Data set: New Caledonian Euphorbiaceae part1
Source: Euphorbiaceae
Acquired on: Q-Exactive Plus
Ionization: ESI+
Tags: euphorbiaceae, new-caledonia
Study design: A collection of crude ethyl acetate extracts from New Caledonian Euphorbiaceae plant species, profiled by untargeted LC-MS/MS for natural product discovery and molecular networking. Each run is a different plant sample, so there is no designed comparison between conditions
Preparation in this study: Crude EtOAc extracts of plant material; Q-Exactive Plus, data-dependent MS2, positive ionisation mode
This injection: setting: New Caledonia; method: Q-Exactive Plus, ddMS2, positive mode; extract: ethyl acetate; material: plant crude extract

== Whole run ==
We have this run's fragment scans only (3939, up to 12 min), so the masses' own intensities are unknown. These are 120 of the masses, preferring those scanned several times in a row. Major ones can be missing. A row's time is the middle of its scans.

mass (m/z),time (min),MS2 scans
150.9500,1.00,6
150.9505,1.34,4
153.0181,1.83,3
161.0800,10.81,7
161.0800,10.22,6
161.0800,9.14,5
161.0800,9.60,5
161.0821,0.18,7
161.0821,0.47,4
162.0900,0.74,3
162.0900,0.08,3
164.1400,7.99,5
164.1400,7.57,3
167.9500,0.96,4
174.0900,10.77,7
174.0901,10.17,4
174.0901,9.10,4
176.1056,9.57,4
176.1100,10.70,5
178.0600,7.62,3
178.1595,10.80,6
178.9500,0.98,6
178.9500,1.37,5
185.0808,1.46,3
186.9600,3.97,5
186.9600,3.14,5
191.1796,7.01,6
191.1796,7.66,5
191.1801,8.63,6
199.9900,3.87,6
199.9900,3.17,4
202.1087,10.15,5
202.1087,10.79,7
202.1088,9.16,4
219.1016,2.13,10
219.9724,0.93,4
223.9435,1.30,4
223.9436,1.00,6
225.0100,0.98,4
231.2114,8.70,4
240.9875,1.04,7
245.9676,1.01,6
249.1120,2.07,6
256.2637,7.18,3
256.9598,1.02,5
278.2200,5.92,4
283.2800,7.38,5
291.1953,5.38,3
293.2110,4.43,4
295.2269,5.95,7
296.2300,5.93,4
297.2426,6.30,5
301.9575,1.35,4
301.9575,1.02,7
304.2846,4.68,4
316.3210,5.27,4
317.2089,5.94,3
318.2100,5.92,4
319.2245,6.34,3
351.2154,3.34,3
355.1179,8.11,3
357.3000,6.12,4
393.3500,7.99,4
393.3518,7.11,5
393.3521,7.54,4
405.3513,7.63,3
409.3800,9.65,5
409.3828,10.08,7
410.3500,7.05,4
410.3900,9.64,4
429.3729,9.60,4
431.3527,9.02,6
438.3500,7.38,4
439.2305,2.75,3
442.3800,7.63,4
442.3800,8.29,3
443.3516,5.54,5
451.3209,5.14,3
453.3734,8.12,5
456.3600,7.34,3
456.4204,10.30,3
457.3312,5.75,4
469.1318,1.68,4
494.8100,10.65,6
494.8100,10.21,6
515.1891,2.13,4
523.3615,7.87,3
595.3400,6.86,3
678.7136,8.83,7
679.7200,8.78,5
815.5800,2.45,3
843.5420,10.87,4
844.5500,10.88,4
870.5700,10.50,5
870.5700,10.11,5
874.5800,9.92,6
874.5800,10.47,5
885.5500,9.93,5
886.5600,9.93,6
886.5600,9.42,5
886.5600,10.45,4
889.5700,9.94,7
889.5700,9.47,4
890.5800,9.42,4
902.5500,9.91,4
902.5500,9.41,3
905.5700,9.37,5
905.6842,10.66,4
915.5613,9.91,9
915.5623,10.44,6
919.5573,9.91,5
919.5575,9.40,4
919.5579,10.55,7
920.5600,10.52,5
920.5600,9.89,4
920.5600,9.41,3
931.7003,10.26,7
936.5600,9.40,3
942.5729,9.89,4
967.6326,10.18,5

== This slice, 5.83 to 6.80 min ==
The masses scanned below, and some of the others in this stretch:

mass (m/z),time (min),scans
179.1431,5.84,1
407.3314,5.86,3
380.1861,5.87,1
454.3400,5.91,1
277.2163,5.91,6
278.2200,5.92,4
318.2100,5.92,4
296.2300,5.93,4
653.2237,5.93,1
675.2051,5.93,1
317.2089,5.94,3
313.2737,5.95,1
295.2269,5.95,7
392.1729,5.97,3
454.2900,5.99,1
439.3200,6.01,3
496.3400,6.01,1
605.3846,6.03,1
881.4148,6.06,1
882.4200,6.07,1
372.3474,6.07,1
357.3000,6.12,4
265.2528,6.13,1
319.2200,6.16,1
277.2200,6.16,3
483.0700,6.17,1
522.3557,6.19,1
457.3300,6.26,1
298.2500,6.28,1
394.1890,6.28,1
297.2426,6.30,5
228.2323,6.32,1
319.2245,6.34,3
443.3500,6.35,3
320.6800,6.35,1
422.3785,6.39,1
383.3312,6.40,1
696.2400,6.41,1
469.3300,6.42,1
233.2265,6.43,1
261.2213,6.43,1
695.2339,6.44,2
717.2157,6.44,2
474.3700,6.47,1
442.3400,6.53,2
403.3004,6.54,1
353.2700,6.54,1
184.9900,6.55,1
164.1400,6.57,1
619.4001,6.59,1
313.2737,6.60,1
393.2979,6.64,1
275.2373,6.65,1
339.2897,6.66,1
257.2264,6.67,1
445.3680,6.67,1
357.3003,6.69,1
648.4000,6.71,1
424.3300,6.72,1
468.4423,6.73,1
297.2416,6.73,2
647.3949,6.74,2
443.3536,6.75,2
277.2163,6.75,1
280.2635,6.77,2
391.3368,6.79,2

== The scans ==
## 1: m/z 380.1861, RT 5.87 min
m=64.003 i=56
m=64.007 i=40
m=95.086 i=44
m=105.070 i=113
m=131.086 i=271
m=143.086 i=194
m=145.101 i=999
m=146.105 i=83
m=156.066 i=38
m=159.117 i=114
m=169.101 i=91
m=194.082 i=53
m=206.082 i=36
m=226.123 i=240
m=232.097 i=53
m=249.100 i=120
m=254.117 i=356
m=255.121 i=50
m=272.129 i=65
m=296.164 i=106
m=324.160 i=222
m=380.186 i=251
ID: Small ions: 169.101 C13H13+, 159.117 C12H15+, 145.101 C11H13+, 143.086 C11H11+, 131.086 C10H11+, 105.070 C8H9+. Formula: undetermined. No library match.

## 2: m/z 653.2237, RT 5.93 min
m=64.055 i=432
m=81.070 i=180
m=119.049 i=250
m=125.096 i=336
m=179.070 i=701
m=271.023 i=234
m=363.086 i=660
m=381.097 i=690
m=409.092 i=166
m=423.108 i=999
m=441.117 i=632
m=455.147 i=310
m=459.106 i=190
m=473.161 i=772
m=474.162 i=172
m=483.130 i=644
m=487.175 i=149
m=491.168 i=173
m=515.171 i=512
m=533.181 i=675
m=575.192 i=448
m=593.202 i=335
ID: Small ions: 125.096 C8H13O+, 81.070 C6H9+. Formula: undetermined. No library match.

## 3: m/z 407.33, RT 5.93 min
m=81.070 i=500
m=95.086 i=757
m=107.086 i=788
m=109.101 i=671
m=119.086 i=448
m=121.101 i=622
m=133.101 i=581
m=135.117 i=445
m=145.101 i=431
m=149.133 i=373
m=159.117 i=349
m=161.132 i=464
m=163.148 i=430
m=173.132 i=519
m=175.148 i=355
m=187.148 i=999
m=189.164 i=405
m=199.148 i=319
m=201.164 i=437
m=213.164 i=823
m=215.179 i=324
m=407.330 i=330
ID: Small ions: 173.132 C13H17+, 163.148 C12H19+, 161.132 C12H17+, 159.117 C12H15+, 149.133 C11H17+, 145.101 C11H13+, 119.086 C9H11+, 109.101 C8H13+, 107.086 C8H11+, 95.086 C7H11+, 81.070 C6H9+. Formula: undetermined. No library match.

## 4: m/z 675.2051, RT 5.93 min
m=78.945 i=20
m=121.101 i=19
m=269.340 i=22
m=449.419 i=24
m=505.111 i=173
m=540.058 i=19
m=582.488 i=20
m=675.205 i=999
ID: Formula: undetermined. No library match.

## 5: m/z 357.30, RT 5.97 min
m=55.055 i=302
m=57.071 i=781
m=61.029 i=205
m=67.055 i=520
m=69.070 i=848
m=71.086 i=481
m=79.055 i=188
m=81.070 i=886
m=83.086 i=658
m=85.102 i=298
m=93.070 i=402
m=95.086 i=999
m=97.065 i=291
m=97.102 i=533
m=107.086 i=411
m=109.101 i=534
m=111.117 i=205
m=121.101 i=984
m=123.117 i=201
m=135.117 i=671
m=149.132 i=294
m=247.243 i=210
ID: Lipid MG 18:1 (C21H40O4, [M+H]+), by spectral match. Double-bond position and branching are not determined.
Peak formulas, by exact mass:
247.243: C18H31+
149.132: C11H17+
123.117: C9H15+
111.117: C8H15+
109.101: C8H13+
107.086: C8H11+
97.102: C7H13+
97.065: C6H9O+
95.086: C7H11+
93.070: C7H9+
85.102: C6H13+
83.086: C6H11+
81.070: C6H9+
79.055: C6H7+
71.086: C5H11+
69.070: C5H9+
67.055: C5H7+
57.071: C4H9+
55.055: C4H7+

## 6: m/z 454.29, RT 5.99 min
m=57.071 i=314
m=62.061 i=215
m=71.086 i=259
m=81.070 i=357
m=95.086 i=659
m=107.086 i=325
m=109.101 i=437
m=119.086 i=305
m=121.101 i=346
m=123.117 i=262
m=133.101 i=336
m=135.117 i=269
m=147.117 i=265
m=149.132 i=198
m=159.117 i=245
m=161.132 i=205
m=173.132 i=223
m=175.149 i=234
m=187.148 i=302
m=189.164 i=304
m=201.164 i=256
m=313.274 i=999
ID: Small ions: 173.132 C13H17+, 161.132 C12H17+, 159.117 C12H15+, 149.132 C11H17+, 147.117 C11H15+, 123.117 C9H15+, 119.086 C9H11+, 109.101 C8H13+, 107.086 C8H11+, 95.086 C7H11+, 81.070 C6H9+. Formula: undetermined. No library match.

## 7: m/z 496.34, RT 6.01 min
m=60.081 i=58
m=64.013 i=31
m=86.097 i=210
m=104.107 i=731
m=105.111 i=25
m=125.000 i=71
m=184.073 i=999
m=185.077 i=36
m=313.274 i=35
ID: [M+H]+ of LPC 16:0, C24H50NO7P (rule-based lipid annotation).
Peak formulas, by exact mass:
184.073: C5H15NO4P+
125.000: C2H6O4P+
104.107: C5H14NO+
86.097: C5H12N+
60.081: C3H10N+

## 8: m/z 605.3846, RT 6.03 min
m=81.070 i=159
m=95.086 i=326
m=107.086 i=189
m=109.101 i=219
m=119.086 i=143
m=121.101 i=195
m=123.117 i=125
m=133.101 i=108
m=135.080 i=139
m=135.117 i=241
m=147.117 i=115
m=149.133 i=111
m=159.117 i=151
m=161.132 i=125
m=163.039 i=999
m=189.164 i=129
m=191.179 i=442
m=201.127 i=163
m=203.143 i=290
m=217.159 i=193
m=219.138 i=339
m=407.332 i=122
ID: Small ions: 161.132 C12H17+, 159.117 C12H15+, 149.133 C11H17+, 147.117 C11H15+, 135.080 C9H11O+, 123.117 C9H15+, 119.086 C9H11+, 109.101 C8H13+, 107.086 C8H11+, 95.086 C7H11+, 81.070 C6H9+. Formula: undetermined. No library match.

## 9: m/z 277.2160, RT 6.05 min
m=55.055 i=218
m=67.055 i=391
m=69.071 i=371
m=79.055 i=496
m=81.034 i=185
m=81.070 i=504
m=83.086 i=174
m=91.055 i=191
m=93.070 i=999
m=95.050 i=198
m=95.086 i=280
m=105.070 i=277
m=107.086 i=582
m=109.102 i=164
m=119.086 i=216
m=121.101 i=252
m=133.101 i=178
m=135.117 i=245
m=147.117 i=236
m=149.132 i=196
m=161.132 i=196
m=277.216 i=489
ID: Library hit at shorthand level: FA 18:4 | C18H28O2 | [M+H]+.
Peak formulas, by exact mass:
277.216: C18H29O2+ (precursor)
161.132: C12H17+
149.132: C11H17+
147.117: C11H15+
119.086: C9H11+
109.102: C8H13+
107.086: C8H11+
105.070: C8H9+
95.086: C7H11+
95.050: C6H7O+
93.070: C7H9+
91.055: C7H7+
83.086: C6H11+
81.070: C6H9+
81.034: C5H5O+
79.055: C6H7+
69.071: C5H9+
67.055: C5H7+
55.055: C4H7+

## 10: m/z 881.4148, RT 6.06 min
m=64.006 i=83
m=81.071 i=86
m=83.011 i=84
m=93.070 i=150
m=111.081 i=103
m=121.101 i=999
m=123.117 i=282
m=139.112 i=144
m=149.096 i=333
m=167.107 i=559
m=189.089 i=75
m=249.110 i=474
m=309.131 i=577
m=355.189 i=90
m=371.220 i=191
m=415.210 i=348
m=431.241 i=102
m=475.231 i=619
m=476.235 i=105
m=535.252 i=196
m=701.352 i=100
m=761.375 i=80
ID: Small ions: 149.096 C10H13O+, 139.112 C9H15O+, 123.117 C9H15+, 111.081 C7H11O+, 93.070 C7H9+. Formula: undetermined. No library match.

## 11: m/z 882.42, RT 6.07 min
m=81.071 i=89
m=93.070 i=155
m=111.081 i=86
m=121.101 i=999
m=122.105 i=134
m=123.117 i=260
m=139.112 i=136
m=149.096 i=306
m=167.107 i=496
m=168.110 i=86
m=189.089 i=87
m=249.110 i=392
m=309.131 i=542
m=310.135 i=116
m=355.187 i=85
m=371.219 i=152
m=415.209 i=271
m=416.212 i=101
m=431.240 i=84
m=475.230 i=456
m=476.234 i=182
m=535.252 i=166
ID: C42H66NaO18+; most likely C42H66O18 as [M+Na]+. No structure assigned. The selected precursor is its M+1 isotope peak. Estimated probability 0.72.

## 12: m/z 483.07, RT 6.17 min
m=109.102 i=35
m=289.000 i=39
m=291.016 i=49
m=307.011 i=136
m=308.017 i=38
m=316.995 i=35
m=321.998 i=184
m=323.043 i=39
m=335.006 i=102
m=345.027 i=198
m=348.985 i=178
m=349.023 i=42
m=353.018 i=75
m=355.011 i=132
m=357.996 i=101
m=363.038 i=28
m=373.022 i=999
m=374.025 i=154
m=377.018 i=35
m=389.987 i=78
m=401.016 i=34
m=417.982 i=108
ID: Probably not a sample metabolite as such: iron adduct ion, FeC18H23N2O10+. Estimated probability 0.65.

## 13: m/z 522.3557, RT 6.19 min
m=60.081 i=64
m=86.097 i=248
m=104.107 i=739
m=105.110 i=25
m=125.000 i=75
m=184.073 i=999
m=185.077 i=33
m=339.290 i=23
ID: Lipid: LPC 18:1 (C26H52NO7P, [M+H]+).
Peak formulas, by exact mass:
184.073: C5H15NO4P+
125.000: C2H6O4P+
104.107: C5H14NO+
86.097: C5H12N+
60.081: C3H10N+

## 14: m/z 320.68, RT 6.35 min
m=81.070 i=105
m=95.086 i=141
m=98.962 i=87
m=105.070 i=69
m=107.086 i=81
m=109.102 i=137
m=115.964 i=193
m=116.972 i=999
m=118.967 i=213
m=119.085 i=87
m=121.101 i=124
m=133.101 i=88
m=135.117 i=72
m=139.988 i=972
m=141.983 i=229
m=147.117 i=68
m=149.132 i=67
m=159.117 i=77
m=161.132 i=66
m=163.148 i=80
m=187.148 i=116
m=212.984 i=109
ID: Small ions: 119.085 C9H11+, 109.102 C8H13+, 107.086 C8H11+, 105.070 C8H9+, 95.086 C7H11+, 81.070 C6H9+. Formula: undetermined. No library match.

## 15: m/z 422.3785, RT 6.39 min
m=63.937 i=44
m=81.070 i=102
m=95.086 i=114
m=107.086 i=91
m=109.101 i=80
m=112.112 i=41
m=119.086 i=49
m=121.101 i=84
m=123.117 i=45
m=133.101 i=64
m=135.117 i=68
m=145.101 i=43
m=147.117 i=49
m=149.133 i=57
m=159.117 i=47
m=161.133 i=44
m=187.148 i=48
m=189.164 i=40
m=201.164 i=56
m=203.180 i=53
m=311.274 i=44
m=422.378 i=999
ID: Small ions: 161.133 C12H17+, 159.117 C12H15+, 149.133 C11H17+, 147.117 C11H15+, 145.101 C11H13+, 123.117 C9H15+, 119.086 C9H11+, 112.112 C7H14N+, 109.101 C8H13+, 107.086 C8H11+, 95.086 C7H11+, 81.070 C6H9+. Formula: undetermined. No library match.

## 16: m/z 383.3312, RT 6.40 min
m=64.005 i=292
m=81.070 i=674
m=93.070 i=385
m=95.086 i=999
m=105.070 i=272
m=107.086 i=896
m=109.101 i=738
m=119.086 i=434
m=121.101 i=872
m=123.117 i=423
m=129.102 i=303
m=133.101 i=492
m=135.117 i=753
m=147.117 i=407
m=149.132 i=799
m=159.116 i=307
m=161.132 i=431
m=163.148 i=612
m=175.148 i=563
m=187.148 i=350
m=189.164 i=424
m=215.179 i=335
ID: Neutral formula C27H44O2 ([M+H-H2O]+); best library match 24-oxocholesterol (LMST01010133), SMILES C1CC2C3CC=C4CC(O)CCC4(C)C3CCC2(C)C1C(C)CCC(=O)C(C)C.
Peak formulas, by exact mass:
215.179: C16H23+
189.164: C14H21+
187.148: C14H19+
175.148: C13H19+
163.148: C12H19+
161.132: C12H17+
159.116: C12H15+
149.132: C11H17+
147.117: C11H15+
123.117: C9H15+
119.086: C9H11+
109.101: C8H13+
107.086: C8H11+
105.070: C8H9+
95.086: C7H11+
93.070: C7H9+
81.070: C6H9+

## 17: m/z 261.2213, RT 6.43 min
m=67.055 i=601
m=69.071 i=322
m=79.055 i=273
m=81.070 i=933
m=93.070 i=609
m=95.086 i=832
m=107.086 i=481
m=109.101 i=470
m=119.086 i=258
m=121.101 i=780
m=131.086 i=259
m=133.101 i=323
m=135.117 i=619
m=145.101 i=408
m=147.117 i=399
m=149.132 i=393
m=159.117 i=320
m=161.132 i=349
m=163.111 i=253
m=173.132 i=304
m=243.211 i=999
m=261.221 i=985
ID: Lipid FA 18:3 (C18H30O2, [M+H-H2O]+), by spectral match.
Peak formulas, by exact mass:
261.221: C18H29O+ (precursor)
243.211: C18H27+
173.132: C13H17+
163.111: C11H15O+
161.132: C12H17+
159.117: C12H15+
149.132: C11H17+
147.117: C11H15+
145.101: C11H13+
131.086: C10H11+
119.086: C9H11+
109.101: C8H13+
107.086: C8H11+
95.086: C7H11+
93.070: C7H9+
81.070: C6H9+
79.055: C6H7+
69.071: C5H9+
67.055: C5H7+

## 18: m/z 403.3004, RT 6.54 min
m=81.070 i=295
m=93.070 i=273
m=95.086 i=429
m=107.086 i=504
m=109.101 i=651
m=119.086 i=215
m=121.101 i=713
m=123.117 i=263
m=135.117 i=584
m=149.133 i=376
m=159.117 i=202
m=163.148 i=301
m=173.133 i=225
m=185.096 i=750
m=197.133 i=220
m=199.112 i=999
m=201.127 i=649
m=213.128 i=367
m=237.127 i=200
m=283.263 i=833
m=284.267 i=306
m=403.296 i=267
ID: Small ions: 173.133 C13H17+, 163.148 C12H19+, 159.117 C12H15+, 149.133 C11H17+, 123.117 C9H15+, 119.086 C9H11+, 109.101 C8H13+, 107.086 C8H11+, 95.086 C7H11+, 93.070 C7H9+, 81.070 C6H9+. Formula: undetermined. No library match.

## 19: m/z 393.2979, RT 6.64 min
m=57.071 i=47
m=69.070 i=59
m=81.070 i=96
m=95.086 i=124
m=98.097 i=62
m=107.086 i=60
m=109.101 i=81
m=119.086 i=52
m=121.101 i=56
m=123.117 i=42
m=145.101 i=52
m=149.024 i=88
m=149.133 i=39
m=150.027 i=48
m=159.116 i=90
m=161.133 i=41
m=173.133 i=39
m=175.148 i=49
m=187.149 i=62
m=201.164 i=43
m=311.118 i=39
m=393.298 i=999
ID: Small ions: 173.133 C13H17+, 161.133 C12H17+, 159.116 C12H15+, 149.133 C11H17+, 145.101 C11H13+, 123.117 C9H15+, 119.086 C9H11+, 109.101 C8H13+, 107.086 C8H11+, 98.097 C6H12N+, 95.086 C7H11+, 81.070 C6H9+, 69.070 C5H9+. Formula: undetermined. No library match.

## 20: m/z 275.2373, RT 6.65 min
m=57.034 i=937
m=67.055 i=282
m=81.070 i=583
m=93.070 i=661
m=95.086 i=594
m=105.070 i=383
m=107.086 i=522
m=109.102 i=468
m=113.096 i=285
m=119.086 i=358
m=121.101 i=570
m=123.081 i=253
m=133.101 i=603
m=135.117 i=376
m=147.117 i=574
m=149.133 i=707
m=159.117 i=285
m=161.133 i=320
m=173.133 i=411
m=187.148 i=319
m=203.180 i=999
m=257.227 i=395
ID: Small ions: 173.133 C13H17+, 161.133 C12H17+, 159.117 C12H15+, 149.133 C11H17+, 147.117 C11H15+, 123.081 C8H11O+, 119.086 C9H11+, 113.096 C7H13O+, 109.102 C8H13+, 107.086 C8H11+, 105.070 C8H9+, 95.086 C7H11+, 93.070 C7H9+, 81.070 C6H9+. Formula: undetermined. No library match.

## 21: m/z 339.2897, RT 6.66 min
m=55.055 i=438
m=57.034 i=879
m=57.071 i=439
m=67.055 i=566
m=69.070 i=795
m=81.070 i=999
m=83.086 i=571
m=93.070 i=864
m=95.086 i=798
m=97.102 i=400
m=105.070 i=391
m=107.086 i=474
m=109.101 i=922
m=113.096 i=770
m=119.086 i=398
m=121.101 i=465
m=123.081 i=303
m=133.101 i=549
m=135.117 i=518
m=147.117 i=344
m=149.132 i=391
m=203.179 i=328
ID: Small ions: 149.132 C11H17+, 123.081 C8H11O+, 119.086 C9H11+, 113.096 C7H13O+, 109.101 C8H13+, 107.086 C8H11+, 105.070 C8H9+, 97.102 C7H13+, 95.086 C7H11+, 93.070 C7H9+, 83.086 C6H11+, 81.070 C6H9+, 69.070 C5H9+. Formula: undetermined. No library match.

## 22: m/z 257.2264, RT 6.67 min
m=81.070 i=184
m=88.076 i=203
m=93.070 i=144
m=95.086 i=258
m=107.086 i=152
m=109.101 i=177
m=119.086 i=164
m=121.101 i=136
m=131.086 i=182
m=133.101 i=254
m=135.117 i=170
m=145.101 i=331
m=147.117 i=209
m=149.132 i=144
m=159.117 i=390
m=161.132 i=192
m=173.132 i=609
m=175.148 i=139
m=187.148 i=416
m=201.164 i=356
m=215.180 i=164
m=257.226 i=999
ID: Small ions: 173.132 C13H17+, 161.132 C12H17+, 159.117 C12H15+, 149.132 C11H17+, 147.117 C11H15+, 145.101 C11H13+, 131.086 C10H11+, 119.086 C9H11+, 109.101 C8H13+, 107.086 C8H11+, 95.086 C7H11+, 93.070 C7H9+, 81.070 C6H9+. Formula: undetermined. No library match.

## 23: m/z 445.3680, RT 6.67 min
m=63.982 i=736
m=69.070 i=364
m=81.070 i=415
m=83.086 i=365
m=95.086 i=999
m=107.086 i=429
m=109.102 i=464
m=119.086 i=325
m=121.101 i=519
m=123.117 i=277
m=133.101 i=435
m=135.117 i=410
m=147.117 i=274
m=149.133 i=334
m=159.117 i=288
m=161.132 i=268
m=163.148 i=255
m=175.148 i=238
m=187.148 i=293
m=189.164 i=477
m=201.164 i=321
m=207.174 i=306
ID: Small ions: 163.148 C12H19+, 161.132 C12H17+, 159.117 C12H15+, 149.133 C11H17+, 147.117 C11H15+, 123.117 C9H15+, 119.086 C9H11+, 109.102 C8H13+, 107.086 C8H11+, 95.086 C7H11+, 83.086 C6H11+, 81.070 C6H9+, 69.070 C5H9+. Formula: undetermined. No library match.

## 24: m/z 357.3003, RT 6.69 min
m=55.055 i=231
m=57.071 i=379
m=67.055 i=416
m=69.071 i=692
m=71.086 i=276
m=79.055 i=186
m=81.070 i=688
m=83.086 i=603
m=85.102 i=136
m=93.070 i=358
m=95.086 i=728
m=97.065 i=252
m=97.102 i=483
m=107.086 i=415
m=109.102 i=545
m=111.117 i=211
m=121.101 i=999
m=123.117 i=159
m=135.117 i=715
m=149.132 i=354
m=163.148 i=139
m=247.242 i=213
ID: C21H40O4, seen as [M+H]+: MG 18:1.
Peak formulas, by exact mass:
247.242: C18H31+
163.148: C12H19+
149.132: C11H17+
123.117: C9H15+
111.117: C8H15+
109.102: C8H13+
107.086: C8H11+
97.102: C7H13+
97.065: C6H9O+
95.086: C7H11+
93.070: C7H9+
85.102: C6H13+
83.086: C6H11+
81.070: C6H9+
79.055: C6H7+
71.086: C5H11+
69.071: C5H9+
67.055: C5H7+
57.071: C4H9+
55.055: C4H7+

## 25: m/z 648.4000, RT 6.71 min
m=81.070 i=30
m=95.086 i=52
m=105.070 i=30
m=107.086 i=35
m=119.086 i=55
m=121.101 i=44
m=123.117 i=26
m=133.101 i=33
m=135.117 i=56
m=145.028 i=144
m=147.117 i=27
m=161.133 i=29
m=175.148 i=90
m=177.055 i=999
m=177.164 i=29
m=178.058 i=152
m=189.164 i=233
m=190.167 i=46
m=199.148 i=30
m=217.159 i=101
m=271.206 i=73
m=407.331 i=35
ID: Best ion formula, uncertain: C40H55O7+. The selected precursor is its M+1 isotope peak. Estimated probability 0.54.

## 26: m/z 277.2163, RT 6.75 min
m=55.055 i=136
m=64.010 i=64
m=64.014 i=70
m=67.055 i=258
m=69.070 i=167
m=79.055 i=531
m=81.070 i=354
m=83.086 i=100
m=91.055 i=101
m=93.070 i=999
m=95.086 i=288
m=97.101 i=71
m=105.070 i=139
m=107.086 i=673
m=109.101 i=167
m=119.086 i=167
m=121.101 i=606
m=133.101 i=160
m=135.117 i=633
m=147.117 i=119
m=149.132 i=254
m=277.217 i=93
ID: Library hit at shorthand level: FA 18:3;O | C18H30O3 | [M+H-H2O]+.
Peak formulas, by exact mass:
277.217: C18H29O2+ (precursor)
149.132: C11H17+
147.117: C11H15+
119.086: C9H11+
109.101: C8H13+
107.086: C8H11+
105.070: C8H9+
97.101: C7H13+
95.086: C7H11+
93.070: C7H9+
91.055: C7H7+
83.086: C6H11+
81.070: C6H9+
79.055: C6H7+
69.070: C5H9+
67.055: C5H7+
55.055: C4H7+

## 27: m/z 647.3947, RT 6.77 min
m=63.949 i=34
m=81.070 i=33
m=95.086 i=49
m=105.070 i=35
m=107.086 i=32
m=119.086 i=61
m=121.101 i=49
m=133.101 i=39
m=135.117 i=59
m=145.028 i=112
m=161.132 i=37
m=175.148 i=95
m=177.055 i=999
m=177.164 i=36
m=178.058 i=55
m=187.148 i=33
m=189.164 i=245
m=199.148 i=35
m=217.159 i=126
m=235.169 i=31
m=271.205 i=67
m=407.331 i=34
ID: Small ions: 119.086 C9H11+. Formula: undetermined. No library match.

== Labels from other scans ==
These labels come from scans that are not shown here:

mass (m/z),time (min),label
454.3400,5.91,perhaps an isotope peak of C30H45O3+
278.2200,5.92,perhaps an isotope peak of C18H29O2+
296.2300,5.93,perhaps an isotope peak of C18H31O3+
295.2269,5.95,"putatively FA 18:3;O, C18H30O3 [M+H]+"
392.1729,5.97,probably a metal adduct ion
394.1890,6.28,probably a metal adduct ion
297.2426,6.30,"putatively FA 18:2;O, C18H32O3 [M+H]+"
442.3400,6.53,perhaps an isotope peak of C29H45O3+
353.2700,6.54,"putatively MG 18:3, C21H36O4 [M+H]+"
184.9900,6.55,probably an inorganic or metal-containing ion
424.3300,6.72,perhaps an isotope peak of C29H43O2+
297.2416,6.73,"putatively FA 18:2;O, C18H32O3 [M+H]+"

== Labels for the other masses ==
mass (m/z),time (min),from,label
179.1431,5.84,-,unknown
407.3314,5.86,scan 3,unknown
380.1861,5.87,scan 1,unknown
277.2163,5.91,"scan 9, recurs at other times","putatively FA 18:4, C18H28O2 [M+H]+ (perhaps background, or a peak's tail)"
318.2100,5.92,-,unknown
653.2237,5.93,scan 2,unknown
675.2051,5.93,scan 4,unknown
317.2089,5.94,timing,probably [M+Na]+ of the molecule that gives 295.2269 (putatively FA 18:3;O)
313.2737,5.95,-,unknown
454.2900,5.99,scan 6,unknown
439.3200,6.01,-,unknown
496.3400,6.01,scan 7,"LPC 16:0, C24H50NO7P [M+H]+"
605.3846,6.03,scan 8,unknown
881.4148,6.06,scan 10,unknown
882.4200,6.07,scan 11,perhaps an isotope peak of C42H66NaO18+
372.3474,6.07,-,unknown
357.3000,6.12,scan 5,"putatively MG 18:1, C21H40O4 [M+H]+"
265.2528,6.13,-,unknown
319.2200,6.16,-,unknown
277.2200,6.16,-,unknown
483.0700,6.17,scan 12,probably an iron adduct ion
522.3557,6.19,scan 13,"LPC 18:1, C26H52NO7P [M+H]+"
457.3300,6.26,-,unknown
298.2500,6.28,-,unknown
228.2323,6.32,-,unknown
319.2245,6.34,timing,probably [M+Na]+ of the molecule that gives 297.2426 (putatively FA 18:2;O)
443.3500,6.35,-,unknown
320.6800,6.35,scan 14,unknown
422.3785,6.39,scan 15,unknown
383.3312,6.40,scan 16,"putatively 24-oxocholesterol (LMST01010133), C27H44O2 [M+H-H2O]+"
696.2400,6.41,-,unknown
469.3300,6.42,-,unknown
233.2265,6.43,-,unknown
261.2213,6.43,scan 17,"putatively FA 18:3, C18H30O2 [M+H-H2O]+"
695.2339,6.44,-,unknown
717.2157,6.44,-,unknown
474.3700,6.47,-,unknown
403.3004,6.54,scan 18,unknown
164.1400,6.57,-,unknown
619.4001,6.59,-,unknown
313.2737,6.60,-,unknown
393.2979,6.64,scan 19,unknown
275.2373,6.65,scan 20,unknown
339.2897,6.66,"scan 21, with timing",probably [M+H-H2O]+ of the molecule that gives 357.3003 (putatively MG 18:1)
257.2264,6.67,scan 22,unknown
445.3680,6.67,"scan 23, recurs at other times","unknown (perhaps background, or a peak's tail)"
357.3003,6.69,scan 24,"putatively MG 18:1, C21H40O4 [M+H]+"
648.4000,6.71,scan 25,perhaps an isotope peak of C40H55O7+
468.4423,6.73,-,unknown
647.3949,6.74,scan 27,unknown
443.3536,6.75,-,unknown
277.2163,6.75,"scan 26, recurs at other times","putatively FA 18:3;O, C18H30O3 [M+H-H2O]+ (perhaps background, or a peak's tail)"
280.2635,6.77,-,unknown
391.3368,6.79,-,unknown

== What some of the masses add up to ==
- At 5.95 min, 2 masses probably come from one molecule, putatively FA 18:3;O (C18H30O3): 295.2269 [M+H]+ and 317.2089 [M+Na]+.
- At 6.30 min, 2 masses probably come from one molecule, putatively FA 18:2;O (C18H32O3): 297.2426 [M+H]+ and 319.2245 [M+Na]+.
- At 6.69 min, 2 masses probably come from one molecule, putatively MG 18:1 (C21H40O4): 357.3003 [M+H]+ and 339.2897 [M+H-H2O]+.